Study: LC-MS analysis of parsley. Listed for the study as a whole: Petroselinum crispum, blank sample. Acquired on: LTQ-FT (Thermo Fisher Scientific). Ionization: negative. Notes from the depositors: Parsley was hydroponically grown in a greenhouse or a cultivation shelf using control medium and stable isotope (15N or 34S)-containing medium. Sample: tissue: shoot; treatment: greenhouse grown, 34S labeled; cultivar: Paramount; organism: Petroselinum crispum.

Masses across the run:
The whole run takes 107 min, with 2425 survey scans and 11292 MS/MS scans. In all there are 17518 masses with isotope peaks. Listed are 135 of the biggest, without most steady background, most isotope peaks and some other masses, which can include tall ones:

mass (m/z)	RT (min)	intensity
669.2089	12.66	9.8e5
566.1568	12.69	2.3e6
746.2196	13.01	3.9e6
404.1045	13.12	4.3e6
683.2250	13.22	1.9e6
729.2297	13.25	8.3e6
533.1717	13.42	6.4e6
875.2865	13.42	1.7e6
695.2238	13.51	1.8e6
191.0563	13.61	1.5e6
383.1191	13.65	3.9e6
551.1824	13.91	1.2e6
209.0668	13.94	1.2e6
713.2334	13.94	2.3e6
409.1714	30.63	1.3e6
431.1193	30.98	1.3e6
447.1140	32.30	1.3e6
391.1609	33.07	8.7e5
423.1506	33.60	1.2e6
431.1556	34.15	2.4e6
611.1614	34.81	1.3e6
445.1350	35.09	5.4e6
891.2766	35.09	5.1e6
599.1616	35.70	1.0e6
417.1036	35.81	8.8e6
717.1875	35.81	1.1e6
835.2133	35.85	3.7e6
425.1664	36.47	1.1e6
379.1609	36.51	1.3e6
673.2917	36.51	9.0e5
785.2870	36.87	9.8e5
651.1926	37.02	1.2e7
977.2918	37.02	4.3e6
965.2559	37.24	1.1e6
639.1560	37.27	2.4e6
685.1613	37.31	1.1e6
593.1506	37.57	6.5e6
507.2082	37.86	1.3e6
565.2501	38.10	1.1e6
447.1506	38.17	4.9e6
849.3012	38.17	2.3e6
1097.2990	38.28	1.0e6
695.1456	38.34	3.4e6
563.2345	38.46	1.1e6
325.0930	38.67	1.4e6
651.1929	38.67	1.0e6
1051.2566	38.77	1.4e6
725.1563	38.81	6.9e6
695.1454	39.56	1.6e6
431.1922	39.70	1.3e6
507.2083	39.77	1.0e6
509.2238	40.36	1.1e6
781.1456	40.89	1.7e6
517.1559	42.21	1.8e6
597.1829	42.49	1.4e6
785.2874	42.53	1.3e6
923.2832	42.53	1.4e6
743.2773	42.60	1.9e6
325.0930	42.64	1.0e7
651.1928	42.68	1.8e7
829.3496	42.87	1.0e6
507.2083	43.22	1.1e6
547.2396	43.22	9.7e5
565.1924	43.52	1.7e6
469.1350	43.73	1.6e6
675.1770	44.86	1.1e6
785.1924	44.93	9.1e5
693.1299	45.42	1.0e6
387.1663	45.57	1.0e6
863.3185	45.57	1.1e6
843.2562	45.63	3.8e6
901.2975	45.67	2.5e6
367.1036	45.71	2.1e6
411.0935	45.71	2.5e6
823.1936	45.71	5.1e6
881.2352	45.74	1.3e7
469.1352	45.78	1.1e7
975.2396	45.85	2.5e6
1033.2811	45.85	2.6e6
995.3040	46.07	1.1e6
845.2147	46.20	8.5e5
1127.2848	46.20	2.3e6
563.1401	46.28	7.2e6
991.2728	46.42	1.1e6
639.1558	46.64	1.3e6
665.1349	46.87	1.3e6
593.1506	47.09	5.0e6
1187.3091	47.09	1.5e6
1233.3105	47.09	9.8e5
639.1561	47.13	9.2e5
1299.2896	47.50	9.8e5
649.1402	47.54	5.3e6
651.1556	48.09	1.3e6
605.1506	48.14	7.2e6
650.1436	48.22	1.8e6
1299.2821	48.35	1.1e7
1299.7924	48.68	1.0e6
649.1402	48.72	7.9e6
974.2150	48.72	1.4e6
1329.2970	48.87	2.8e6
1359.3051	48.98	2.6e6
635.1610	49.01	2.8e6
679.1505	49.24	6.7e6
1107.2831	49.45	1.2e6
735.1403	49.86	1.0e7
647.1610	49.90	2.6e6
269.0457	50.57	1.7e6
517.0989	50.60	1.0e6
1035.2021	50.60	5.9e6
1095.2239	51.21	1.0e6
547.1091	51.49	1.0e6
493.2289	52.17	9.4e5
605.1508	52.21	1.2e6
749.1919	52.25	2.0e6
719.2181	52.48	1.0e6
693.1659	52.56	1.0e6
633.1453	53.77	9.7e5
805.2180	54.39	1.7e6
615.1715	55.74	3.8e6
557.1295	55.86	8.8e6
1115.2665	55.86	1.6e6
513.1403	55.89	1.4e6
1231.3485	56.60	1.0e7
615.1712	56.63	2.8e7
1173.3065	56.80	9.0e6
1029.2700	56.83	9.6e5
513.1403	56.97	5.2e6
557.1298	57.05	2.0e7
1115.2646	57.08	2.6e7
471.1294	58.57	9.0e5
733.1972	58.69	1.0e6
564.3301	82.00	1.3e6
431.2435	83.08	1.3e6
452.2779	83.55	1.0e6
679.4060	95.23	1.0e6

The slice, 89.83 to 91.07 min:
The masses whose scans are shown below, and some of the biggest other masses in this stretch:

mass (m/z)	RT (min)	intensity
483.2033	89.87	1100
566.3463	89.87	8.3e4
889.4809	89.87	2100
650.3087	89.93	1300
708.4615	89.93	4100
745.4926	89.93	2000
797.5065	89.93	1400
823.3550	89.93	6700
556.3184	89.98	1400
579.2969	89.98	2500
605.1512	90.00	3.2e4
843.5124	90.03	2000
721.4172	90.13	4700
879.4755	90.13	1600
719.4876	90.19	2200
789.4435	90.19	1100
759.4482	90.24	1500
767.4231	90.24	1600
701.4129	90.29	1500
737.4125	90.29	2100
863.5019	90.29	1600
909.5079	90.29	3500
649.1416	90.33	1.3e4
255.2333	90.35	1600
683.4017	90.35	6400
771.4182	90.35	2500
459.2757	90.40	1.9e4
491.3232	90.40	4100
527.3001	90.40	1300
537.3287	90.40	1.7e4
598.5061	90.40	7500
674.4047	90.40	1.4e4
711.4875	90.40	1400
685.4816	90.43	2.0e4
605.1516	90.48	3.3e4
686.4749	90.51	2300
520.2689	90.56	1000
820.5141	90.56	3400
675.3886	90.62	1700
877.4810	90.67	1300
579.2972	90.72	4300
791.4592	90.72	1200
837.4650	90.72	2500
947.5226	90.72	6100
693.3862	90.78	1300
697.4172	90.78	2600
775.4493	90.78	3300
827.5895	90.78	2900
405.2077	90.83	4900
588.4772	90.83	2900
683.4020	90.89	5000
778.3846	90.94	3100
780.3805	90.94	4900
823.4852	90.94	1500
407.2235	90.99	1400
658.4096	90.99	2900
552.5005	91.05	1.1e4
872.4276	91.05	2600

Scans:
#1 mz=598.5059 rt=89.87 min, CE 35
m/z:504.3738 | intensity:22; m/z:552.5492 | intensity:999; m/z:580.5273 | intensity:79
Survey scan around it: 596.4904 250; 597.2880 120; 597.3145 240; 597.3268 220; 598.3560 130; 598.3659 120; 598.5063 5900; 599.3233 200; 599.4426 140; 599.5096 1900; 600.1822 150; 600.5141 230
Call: Likely inorganic or metal-containing ion.

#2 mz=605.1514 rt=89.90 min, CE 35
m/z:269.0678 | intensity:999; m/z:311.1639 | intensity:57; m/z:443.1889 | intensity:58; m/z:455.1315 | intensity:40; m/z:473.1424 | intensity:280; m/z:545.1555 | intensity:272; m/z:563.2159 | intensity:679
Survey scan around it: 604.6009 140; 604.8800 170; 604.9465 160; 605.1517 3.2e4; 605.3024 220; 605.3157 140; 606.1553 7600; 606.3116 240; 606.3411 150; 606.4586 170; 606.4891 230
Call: Ion formula probably C28H29O15-. A better scan would help confirm this.

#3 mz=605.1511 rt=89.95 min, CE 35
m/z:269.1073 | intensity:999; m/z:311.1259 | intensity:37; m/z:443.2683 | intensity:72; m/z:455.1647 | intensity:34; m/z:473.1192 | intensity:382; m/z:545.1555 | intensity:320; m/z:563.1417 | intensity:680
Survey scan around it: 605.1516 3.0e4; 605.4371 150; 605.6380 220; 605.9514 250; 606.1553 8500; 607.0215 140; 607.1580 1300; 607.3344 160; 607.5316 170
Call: The ion is C28H29O15-. A better scan would help confirm this. Some main peaks are unassigned, so the spectrum may be mixed.

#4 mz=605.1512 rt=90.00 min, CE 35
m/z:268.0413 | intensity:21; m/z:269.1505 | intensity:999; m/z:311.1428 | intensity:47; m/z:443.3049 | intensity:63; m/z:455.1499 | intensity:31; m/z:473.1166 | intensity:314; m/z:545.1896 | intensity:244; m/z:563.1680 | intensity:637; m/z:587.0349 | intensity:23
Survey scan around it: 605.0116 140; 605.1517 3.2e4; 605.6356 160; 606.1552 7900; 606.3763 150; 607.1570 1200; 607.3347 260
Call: Ion formula probably C28H29O15-. A better scan would help confirm this. Some main peaks are unassigned, so the spectrum may be mixed.

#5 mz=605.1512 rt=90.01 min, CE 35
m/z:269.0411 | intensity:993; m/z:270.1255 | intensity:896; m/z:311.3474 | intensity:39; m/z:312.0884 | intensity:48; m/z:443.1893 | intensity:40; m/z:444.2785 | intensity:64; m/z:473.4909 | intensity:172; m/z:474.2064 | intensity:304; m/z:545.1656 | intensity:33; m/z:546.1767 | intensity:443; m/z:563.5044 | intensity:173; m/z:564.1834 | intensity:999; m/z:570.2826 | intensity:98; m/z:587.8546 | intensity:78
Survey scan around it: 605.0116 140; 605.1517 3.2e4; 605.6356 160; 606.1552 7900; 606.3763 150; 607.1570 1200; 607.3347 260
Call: Ion formula probably C28H29O15-. Some main peaks are unassigned, so the spectrum may be mixed.

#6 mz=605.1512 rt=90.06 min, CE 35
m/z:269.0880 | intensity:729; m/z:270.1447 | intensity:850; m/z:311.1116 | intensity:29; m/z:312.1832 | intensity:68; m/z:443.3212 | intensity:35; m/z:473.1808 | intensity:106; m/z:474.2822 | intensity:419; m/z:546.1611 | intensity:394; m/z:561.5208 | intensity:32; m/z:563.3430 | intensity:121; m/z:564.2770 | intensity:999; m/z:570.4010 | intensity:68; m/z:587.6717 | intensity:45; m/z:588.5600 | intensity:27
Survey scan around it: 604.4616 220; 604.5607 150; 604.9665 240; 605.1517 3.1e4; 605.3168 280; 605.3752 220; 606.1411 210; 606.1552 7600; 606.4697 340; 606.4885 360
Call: Ion formula probably C28H29O15-. Some main peaks are unassigned, so the spectrum may be mixed.

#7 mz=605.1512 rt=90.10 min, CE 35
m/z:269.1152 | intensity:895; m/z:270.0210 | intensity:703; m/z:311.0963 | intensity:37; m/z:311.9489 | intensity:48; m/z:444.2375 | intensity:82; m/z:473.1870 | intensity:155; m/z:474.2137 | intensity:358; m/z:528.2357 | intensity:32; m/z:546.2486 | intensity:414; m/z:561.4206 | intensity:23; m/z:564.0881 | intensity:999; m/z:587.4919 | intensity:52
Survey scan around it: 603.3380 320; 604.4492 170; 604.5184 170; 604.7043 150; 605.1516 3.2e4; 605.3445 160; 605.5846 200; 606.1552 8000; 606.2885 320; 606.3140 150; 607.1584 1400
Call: Ion formula probably C28H29O15-. A better scan would help confirm this. Some main peaks are unassigned, so the spectrum may be mixed.

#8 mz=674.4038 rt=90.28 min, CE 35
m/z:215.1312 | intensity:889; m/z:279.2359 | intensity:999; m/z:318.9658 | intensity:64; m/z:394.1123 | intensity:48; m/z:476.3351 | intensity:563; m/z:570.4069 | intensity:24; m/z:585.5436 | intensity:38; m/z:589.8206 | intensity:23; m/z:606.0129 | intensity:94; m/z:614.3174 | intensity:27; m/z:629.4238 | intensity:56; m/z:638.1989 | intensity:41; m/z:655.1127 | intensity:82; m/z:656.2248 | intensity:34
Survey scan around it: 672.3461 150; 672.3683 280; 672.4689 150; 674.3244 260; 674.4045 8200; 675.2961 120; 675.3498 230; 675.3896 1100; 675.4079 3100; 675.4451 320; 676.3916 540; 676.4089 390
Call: Ion formula probably C34H61NO10P-.

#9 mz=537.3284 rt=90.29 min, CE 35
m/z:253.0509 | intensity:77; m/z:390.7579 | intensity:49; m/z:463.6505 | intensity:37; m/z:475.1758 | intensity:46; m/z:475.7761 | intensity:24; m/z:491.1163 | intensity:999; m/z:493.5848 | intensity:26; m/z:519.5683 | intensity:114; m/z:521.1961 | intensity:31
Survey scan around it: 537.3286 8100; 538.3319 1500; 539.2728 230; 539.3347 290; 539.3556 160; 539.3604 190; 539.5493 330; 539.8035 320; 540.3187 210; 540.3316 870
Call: Ion formula probably C26H49O11-. A better scan would help confirm this. Some main peaks are unassigned, so the spectrum may be mixed.

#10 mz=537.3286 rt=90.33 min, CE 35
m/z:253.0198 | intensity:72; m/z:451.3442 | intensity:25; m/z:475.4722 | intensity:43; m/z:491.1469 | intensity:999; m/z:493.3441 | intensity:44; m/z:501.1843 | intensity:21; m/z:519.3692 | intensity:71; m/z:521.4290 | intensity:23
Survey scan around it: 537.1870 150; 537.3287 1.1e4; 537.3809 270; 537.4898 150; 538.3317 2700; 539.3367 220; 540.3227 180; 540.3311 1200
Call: Ion formula probably C26H49O11-. A better scan would help confirm this. Some main peaks are unassigned, so the spectrum may be mixed.

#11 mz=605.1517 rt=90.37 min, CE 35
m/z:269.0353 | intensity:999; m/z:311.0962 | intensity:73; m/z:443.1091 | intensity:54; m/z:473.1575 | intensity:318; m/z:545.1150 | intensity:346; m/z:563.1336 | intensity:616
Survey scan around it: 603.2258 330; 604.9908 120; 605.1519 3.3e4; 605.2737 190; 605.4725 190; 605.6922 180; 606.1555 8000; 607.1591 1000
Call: The ion is C28H29O15-. A better scan would help confirm this. Some main peaks are unassigned, so the spectrum may be mixed.

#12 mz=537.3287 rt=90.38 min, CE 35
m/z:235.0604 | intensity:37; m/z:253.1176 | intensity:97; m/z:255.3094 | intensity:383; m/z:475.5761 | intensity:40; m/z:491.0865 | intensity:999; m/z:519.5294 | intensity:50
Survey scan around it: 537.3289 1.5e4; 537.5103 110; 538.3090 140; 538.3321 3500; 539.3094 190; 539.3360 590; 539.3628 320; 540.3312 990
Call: Ion formula probably C26H49O11-. A better scan would help confirm this. Some main peaks are unassigned, so the spectrum may be mixed.

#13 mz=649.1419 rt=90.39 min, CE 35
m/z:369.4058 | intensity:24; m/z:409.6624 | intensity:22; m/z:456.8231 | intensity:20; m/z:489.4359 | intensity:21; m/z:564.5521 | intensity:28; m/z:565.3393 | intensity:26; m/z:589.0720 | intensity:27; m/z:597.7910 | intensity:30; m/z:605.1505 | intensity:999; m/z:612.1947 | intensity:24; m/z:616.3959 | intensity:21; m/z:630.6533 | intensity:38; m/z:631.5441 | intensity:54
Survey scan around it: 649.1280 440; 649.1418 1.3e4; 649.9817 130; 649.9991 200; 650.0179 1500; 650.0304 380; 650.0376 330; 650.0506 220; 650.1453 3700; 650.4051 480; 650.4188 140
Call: Losses from the precursor: CO2 to 605.1505. Ranked ion formulas (unconfirmed): C29H29O17-, score 0.37. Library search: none.

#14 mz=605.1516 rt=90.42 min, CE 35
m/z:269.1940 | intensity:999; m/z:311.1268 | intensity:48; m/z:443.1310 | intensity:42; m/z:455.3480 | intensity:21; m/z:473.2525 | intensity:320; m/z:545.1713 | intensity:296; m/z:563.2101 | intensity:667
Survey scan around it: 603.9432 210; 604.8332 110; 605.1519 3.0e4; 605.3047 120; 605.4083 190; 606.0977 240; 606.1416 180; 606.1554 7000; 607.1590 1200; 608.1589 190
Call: The ion is C28H29O15-. A better scan would help confirm this. Some main peaks are unassigned, so the spectrum may be mixed.

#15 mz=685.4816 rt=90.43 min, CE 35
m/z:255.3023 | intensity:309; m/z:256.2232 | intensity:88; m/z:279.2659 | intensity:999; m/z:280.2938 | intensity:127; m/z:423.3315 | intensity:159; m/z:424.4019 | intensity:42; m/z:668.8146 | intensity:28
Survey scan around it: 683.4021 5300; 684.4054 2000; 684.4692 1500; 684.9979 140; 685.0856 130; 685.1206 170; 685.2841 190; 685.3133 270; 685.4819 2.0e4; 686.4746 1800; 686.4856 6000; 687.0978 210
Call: Ion formula probably C38H70O8P-. A better scan would help confirm this. Some main peaks are unassigned, so the spectrum may be mixed.

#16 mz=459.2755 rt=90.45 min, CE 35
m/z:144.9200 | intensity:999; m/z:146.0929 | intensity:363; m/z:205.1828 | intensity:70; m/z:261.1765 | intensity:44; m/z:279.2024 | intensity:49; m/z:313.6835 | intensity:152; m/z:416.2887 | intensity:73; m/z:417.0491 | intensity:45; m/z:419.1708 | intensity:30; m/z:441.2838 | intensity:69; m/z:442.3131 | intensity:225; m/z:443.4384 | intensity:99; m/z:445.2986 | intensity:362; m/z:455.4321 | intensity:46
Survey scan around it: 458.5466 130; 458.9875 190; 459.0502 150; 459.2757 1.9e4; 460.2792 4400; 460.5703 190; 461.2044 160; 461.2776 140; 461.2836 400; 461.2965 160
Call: Ion formula probably C27H39O6-. A better scan would help confirm this. Some main peaks are unassigned, so the spectrum may be mixed.

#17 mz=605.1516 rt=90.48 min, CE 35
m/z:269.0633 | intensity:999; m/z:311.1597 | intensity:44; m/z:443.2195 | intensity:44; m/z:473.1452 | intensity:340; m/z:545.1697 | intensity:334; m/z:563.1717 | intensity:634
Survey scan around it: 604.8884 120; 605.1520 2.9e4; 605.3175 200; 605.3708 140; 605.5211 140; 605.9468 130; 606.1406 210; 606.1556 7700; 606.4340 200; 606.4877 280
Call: The ion is C28H29O15-. A better scan would help confirm this.

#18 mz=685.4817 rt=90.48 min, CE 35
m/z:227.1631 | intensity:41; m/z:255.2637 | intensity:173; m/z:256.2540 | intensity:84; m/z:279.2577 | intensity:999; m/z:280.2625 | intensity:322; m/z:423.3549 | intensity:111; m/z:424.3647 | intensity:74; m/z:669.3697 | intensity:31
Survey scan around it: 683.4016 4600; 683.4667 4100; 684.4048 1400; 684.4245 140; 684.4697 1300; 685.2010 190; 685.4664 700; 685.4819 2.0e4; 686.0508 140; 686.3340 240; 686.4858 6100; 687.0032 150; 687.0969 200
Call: Ion formula probably C38H70O8P-. A better scan would help confirm this. Some main peaks are unassigned, so the spectrum may be mixed.

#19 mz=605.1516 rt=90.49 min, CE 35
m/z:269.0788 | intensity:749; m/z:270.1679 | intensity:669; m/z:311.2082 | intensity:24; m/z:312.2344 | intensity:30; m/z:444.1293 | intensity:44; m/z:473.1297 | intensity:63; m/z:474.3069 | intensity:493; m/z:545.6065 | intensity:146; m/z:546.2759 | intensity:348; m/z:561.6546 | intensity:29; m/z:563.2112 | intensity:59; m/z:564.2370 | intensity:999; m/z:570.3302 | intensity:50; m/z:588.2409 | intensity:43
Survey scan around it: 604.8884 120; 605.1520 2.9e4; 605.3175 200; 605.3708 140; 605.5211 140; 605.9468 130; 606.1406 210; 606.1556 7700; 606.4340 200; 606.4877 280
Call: The ion is C28H29O15-. A better scan would help confirm this. Some main peaks are unassigned, so the spectrum may be mixed.

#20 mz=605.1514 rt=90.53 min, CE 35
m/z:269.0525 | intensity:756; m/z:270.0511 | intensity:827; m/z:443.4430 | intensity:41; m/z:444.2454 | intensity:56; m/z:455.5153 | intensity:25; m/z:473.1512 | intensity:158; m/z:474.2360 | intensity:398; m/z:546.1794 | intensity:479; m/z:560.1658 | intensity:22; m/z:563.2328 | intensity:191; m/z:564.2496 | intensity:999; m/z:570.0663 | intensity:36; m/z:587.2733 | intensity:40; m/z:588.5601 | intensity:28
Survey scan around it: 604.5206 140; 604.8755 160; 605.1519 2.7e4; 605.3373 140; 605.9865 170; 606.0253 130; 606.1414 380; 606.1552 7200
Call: The ion is C28H29O15-. A better scan would help confirm this. Some main peaks are unassigned, so the spectrum may be mixed.

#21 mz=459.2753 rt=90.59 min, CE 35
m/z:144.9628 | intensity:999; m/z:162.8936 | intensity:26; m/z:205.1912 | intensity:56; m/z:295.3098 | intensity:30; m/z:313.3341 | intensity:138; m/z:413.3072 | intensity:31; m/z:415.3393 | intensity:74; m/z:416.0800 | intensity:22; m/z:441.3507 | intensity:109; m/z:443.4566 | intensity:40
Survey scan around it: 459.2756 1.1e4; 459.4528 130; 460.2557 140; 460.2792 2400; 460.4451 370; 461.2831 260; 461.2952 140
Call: Ion formula probably C27H39O6-. A better scan would help confirm this. Some main peaks are unassigned, so the spectrum may be mixed.

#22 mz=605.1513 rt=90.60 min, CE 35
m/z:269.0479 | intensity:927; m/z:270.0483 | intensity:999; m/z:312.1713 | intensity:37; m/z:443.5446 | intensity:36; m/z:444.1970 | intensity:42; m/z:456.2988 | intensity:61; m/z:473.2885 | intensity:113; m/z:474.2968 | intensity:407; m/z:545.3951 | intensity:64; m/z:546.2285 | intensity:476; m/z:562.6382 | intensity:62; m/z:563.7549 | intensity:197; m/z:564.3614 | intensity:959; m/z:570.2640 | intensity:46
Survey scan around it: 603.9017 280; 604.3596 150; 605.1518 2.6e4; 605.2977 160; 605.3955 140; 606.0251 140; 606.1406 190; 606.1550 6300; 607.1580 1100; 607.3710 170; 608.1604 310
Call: Ion formula probably C28H29O15-. Some main peaks are unassigned, so the spectrum may be mixed.

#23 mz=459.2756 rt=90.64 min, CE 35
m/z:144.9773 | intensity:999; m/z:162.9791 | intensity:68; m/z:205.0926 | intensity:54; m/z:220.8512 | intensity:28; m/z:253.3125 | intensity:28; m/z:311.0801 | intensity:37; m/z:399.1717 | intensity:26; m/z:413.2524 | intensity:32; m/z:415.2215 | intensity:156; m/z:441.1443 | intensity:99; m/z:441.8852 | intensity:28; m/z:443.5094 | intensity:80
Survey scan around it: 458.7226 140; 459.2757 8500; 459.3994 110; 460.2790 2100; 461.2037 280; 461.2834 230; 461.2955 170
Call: Ion formula probably C27H39O6-. A better scan would help confirm this.
Assigned peaks:
144.9773 C4HO6-

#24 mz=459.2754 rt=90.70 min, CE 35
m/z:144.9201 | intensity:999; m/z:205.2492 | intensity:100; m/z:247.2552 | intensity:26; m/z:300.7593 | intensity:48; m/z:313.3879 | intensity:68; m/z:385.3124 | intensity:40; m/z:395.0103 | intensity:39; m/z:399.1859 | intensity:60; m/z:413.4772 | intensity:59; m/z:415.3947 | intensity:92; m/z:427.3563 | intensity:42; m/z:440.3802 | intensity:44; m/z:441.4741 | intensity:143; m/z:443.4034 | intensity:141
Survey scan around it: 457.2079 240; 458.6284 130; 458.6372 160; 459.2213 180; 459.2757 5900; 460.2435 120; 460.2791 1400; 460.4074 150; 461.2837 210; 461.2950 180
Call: Ion formula probably C27H39O6-. A better scan would help confirm this. Some main peaks are unassigned, so the spectrum may be mixed.

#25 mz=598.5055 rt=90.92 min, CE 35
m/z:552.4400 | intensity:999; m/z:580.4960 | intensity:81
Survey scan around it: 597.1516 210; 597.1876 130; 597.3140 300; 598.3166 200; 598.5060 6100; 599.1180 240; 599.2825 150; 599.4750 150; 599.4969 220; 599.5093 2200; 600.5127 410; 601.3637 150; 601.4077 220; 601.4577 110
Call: Ion formula probably C35H68NO6-.
Assigned peaks:
580.4960 C35H66NO5- loss of H2O
552.4400 C33H60O6-•

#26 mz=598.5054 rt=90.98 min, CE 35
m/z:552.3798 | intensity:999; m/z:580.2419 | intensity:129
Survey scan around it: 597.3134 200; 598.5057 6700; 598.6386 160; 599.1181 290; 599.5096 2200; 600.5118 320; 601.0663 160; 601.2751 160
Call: Ion formula probably C35H68NO6-. A better scan would help confirm this. Some main peaks are unassigned, so the spectrum may be mixed.

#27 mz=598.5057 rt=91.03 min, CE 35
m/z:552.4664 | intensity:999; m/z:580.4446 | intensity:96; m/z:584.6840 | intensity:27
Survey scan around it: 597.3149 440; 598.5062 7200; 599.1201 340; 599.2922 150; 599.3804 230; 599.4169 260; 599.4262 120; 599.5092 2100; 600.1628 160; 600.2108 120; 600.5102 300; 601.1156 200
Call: Ion formula probably C35H68NO6-. A better scan would help confirm this.

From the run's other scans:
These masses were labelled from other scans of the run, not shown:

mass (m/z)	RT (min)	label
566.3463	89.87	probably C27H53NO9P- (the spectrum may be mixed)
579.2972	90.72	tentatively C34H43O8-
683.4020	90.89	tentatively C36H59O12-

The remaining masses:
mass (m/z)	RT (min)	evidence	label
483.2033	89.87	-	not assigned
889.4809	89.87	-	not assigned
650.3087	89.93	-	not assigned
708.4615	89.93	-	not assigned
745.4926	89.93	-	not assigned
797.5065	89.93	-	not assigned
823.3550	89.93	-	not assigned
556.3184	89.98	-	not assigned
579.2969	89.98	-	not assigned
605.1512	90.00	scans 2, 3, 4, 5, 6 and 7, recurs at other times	tentatively C28H29O15- (perhaps background, or a peak's tail)
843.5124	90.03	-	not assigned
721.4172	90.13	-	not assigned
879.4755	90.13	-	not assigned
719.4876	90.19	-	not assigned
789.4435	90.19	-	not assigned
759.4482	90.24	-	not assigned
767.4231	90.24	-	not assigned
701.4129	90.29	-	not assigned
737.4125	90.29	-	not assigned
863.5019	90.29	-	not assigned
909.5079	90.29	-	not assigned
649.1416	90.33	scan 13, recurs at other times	not assigned (perhaps background, or a peak's tail)
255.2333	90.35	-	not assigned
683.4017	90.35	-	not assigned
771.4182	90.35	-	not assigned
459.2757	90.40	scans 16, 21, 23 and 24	tentatively C27H39O6- (the spectrum may be mixed)
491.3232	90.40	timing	probably [M-H]- of the molecule that gives 537.3287 (tentatively C25H48O9)
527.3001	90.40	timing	probably [M+Cl]- of the molecule that gives 537.3287 (tentatively C25H48O9)
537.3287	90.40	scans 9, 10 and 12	tentatively C26H49O11- (the spectrum may be mixed), which with 491.3232 and 527.3001 fits [M+HCOO]- of C25H48O9
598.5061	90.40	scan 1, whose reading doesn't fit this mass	not assigned
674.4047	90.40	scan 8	tentatively C34H61NO10P-
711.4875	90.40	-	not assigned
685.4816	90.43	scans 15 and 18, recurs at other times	tentatively C38H70O8P- (the spectrum may be mixed) (perhaps background, or a peak's tail)
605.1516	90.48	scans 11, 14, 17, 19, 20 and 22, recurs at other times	probably C28H29O15- (the spectrum may be mixed) (perhaps background, or a peak's tail)
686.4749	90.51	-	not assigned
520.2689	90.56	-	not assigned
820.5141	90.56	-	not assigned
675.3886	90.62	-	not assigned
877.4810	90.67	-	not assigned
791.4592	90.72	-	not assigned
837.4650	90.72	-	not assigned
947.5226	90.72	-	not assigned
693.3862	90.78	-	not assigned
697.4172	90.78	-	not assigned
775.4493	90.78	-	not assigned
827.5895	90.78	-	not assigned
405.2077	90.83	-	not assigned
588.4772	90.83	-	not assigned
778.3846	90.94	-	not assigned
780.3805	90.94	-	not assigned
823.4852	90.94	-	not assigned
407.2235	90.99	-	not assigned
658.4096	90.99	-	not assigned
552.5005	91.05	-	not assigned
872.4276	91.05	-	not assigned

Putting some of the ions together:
- At 90.40 min, 3 masses probably come from one molecule, C25H48O9: 537.3287 [M+HCOO]-, 491.3232 [M-H]- and 527.3001 [M+Cl]-.